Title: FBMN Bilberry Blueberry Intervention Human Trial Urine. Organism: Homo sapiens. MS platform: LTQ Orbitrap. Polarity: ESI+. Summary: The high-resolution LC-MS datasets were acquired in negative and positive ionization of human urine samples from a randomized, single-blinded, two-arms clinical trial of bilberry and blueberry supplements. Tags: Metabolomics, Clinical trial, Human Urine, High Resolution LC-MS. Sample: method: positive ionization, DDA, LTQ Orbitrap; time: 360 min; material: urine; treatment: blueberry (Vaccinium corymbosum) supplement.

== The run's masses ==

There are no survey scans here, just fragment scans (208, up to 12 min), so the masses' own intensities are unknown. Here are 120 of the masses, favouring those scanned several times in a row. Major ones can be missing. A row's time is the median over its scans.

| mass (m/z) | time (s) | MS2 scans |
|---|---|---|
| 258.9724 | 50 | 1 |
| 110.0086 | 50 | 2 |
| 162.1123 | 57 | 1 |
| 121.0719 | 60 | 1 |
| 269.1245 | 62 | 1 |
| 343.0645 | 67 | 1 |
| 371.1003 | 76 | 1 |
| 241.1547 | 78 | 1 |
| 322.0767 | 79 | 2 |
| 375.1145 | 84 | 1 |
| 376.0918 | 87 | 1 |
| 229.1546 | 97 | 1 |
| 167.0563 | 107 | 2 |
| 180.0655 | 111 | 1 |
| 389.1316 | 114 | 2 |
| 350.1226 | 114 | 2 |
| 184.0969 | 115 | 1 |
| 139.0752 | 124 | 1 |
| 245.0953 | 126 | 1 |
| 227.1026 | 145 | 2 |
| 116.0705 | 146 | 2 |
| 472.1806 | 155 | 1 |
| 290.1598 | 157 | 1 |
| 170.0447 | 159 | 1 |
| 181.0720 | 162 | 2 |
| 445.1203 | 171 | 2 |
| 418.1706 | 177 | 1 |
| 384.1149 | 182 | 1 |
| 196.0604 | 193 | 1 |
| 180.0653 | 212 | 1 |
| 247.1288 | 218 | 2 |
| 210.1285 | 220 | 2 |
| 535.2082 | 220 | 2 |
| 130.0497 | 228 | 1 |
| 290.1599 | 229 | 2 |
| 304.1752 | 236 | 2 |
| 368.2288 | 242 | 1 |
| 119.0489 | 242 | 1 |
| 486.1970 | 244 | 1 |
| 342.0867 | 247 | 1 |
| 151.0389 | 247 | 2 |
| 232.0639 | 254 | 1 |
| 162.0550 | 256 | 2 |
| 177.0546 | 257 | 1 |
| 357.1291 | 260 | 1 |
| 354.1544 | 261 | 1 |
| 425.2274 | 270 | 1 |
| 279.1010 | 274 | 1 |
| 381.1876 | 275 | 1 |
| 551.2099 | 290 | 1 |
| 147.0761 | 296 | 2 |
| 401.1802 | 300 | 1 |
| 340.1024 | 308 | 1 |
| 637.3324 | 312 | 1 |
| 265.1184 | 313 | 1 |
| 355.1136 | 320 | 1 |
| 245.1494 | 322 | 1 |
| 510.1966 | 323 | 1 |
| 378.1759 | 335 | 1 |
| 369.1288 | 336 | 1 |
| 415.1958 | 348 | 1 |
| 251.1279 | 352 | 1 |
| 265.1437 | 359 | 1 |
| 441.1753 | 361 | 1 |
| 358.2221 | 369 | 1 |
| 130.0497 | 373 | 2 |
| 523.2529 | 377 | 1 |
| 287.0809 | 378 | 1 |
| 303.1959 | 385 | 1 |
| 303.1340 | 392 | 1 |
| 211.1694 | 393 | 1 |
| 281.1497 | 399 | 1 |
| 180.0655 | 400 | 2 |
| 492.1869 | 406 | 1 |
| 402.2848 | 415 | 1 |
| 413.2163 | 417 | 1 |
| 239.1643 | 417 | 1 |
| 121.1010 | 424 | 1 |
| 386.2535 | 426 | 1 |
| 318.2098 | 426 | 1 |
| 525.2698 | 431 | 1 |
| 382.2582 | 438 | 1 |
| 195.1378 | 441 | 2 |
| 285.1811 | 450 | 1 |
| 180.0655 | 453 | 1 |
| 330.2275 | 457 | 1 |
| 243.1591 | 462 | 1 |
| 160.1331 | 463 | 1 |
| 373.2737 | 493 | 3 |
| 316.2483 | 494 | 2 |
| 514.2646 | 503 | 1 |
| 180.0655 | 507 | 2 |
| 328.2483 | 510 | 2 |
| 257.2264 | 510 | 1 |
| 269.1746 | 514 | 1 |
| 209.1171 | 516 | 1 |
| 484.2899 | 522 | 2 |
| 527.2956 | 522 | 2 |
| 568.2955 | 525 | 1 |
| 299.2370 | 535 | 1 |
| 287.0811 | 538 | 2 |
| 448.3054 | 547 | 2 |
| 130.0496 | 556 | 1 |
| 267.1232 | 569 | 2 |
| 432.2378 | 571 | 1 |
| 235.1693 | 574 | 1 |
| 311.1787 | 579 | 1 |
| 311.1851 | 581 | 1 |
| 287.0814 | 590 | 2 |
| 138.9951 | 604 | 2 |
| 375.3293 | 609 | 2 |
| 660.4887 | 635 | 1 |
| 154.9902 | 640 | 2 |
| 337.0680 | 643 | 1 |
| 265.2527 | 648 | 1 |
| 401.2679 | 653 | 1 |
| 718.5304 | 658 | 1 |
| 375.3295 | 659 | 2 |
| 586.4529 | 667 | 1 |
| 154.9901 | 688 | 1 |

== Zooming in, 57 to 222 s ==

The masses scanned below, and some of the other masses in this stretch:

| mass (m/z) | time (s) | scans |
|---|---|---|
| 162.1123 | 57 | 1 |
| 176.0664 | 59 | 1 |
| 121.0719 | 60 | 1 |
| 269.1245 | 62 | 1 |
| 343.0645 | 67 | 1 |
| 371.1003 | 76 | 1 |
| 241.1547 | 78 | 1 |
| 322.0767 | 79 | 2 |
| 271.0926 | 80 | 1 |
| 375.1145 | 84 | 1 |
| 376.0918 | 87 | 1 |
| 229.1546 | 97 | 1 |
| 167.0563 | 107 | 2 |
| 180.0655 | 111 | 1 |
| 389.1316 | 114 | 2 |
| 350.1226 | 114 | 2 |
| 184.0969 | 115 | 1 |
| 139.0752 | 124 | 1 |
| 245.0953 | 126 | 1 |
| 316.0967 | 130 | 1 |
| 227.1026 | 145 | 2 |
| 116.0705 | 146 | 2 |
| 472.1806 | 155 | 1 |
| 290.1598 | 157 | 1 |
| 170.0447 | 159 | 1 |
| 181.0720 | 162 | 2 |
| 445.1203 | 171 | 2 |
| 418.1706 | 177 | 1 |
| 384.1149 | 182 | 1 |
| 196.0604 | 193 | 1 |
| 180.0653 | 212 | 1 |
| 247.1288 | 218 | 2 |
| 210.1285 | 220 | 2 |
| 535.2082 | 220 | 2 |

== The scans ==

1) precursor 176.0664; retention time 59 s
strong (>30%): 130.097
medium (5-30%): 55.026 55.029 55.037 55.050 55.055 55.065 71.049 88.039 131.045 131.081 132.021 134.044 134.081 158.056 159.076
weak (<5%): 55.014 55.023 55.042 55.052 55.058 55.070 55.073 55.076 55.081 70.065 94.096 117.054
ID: Best ion formula, uncertain: C5H10N3O4+. Much of the strong signal is not assigned to this ion.

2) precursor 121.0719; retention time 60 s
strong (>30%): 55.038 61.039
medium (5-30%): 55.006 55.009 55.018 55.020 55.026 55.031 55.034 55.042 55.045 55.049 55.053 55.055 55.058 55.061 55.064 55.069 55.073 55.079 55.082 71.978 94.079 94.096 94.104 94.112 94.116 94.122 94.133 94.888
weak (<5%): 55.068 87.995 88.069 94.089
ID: Best ion formula, uncertain: C2H9N4O2+. Much of the strong signal is not assigned to this ion.

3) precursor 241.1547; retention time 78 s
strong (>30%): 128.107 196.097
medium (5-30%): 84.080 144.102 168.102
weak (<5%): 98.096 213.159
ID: The ion is C12H21N2O3+. Estimated probability 0.95.
Fragment ions:
  84.080 C5H10N+
  128.107 C7H14NO+
  144.102 C7H14NO2+
  168.102 C9H14NO2+
  196.097 C10H14NO3+
  213.159 C11H21N2O2+

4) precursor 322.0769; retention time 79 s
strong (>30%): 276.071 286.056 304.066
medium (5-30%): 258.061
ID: Likely formula C11H15NO10 ([M+H]+, ion C11H16NO10+). Estimated probability 0.97.
Fragment ions:
  258.061 C10H12NO7+
  276.071 C10H14NO8+
  286.056 C11H12NO8+
  304.066 C11H14NO9+

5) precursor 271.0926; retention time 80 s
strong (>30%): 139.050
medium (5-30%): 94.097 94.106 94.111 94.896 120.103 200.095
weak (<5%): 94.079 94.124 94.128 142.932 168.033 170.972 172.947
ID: Mass differences fit C5H8O4 to 139.050. No confident formula. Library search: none.

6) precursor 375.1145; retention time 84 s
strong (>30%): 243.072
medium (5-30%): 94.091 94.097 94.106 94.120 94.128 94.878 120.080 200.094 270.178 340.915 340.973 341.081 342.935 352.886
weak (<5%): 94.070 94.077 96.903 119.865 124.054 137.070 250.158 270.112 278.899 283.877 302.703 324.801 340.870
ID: Mass differences fit C5H8O4 to 243.072. No confident formula. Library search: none.

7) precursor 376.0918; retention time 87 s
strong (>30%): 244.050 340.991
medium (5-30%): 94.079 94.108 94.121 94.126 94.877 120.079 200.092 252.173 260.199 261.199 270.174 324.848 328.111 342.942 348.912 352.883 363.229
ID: Best ion formula, uncertain: C12H18N5O7S+. Much of the strong signal is not assigned to this ion.

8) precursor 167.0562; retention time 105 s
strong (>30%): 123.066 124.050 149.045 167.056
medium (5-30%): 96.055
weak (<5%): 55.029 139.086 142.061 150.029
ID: Likely formula C6H6N4O2 ([M+H]+, ion C6H7N4O2+). Estimated probability 1.00. Class: Imidazopyrimidines.
Possible structures for C6H6N4O2 [M+H]+ (probability):
  3-Methylxanthine, Cn1c(=O)[nH]c(=O)c2[nH]cnc21, p=0.38
  7-methylxanthine, Cn1cnc2nc(O)nc(O)c21, p=0.10
  5-amino-3-methylimidazo[4,5-d][1,3]oxazin-7-one, Cn1cnc2c(=O)oc(N)nc21, p=0.06
  7-methyl-3,9-dihydropurine-2,8-dione, Cn1c(=O)[nH]c2[nH]c(=O)ncc21, p=0.06
  9-Methylxanthine, Cn1cnc2c(=O)[nH]c(=O)[nH]c21, p=0.05
  other, p=0.35
Fragment ions:
  96.055 C4H6N3+
  123.066 C5H7N4+
  124.050 C5H6N3O+
  149.045 C6H5N4O+
  167.056 C6H7N4O2+ (precursor)

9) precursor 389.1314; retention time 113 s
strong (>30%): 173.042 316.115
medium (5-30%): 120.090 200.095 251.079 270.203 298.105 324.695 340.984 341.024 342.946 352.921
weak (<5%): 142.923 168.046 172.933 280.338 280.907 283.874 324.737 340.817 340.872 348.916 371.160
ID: Tentatively Tryptophan 2-C-mannoside, NC(Cc1c(C2OC(CO)C(O)C(O)C2O)[nH]c2ccccc12)C(=O)O (C17H22N2O7, [M+Na]+). This ion alone may not settle the call. Estimated probability 0.53.
Fragment ions:
  173.042 C5H10NaO5+
  251.079 C13H12N2NaO2+
  298.105 C15H17NNaO4+
  316.115 C15H19NNaO5+

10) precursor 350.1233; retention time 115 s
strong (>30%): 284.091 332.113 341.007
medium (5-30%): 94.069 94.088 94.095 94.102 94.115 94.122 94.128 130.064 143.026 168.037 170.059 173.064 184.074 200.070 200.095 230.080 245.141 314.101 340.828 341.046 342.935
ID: Likely formula C17H19NO7 ([M+H]+, ion C17H20NO7+). Estimated probability 0.73.
Fragment ions:
  130.064 C9H8N+
  170.059 C11H8NO+
  200.070 C12H10NO2+
  230.080 C13H12NO3+
  284.091 C16H14NO4+
  314.101 C17H16NO5+
  332.113 C17H18NO6+

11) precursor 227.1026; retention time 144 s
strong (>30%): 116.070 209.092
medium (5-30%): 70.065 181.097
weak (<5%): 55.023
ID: Likely formula C10H14N2O4 ([M+H]+, ion C10H15N2O4+). Estimated probability 0.99. Class: Carboxylic acids and derivatives.
Fragment ions:
  70.065 C4H8N+
  116.070 C5H10NO2+
  181.097 C9H13N2O2+
  209.092 C10H13N2O3+

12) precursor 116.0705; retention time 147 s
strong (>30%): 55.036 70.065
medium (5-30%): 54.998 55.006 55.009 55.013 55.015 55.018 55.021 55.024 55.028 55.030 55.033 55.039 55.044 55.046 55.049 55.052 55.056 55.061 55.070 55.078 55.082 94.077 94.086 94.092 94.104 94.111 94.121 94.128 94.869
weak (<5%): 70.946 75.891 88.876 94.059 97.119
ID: The ion is C5H10NO2+. Possibly formed in the source. Much of the strong signal is not assigned to this ion.

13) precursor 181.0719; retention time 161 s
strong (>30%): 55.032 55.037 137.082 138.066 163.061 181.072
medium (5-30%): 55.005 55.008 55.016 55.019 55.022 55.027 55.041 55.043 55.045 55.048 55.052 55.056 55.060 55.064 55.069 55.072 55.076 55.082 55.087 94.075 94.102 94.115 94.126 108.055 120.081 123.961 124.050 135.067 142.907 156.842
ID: Tentatively Theobromine, Cn1cnc2c1c(=O)[nH]c(=O)n2C (C7H8N4O2, [M+H]+).

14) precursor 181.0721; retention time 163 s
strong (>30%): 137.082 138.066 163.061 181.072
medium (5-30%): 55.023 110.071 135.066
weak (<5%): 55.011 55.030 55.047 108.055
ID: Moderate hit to Theobromine, Cn1c(=O)nc(O)c2c1ncn2C; C7H8N4O2 as [M+H]+. The formula is firmer than the structure.
Fragment ions:
  108.055 C5H6N3+
  110.071 C5H8N3+
  135.066 C6H7N4+
  137.082 C6H9N4+
  138.066 C6H8N3O+
  163.061 C7H7N4O+
  181.072 C7H9N4O2+ (precursor)

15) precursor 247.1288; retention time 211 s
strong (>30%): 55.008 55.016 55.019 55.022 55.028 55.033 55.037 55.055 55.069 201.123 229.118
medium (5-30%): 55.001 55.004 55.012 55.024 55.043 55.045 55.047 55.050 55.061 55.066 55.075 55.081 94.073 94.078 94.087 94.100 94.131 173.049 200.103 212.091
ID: Likely formula C10H18N2O5 ([M+H]+, ion C10H19N2O5+). Much of the strong signal is not assigned to this ion.

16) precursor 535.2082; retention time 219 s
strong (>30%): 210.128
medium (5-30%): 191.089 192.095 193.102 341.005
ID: No confident formula. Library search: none.

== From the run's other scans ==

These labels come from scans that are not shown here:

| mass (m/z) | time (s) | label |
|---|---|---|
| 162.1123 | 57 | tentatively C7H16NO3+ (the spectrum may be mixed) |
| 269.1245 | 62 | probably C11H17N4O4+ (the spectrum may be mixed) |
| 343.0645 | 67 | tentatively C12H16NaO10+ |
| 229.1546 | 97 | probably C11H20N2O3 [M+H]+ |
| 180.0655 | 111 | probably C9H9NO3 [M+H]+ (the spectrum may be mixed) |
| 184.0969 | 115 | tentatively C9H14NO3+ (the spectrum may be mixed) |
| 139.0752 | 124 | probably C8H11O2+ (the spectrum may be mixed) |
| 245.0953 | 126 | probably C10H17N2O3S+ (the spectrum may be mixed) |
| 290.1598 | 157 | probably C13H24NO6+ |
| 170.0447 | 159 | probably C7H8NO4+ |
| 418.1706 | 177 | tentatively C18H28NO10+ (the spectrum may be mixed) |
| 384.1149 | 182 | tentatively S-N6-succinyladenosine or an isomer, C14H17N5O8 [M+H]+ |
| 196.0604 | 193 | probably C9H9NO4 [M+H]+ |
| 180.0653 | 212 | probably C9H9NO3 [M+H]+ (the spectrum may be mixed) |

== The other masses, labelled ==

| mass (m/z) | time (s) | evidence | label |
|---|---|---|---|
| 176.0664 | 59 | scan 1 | tentatively C5H10N3O4+ (the spectrum may be mixed) |
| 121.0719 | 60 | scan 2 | tentatively C2H9N4O2+ (the spectrum may be mixed) |
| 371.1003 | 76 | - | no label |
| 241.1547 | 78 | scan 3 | C12H21N2O3+ |
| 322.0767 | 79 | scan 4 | probably C11H15NO10 [M+H]+ |
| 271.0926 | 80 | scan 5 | no label |
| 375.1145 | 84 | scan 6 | no label |
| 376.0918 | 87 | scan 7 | tentatively C12H18N5O7S+ (the spectrum may be mixed) |
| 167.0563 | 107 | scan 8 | probably C6H6N4O2 [M+H]+ |
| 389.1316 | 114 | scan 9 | tentatively Tryptophan 2-C-mannoside, C17H22N2O7 [M+Na]+ |
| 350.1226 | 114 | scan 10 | probably C17H19NO7 [M+H]+ |
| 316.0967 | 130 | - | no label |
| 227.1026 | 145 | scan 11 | probably C10H14N2O4 [M+H]+ |
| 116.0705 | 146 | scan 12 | probably C5H10NO2+ (the spectrum may be mixed) |
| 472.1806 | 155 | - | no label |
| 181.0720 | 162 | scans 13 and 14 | tentatively Theobromine, C7H8N4O2 [M+H]+ |
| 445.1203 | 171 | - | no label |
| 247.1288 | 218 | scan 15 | probably C10H18N2O5 [M+H]+ (the spectrum may be mixed) |
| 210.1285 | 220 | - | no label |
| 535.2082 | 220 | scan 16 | no label |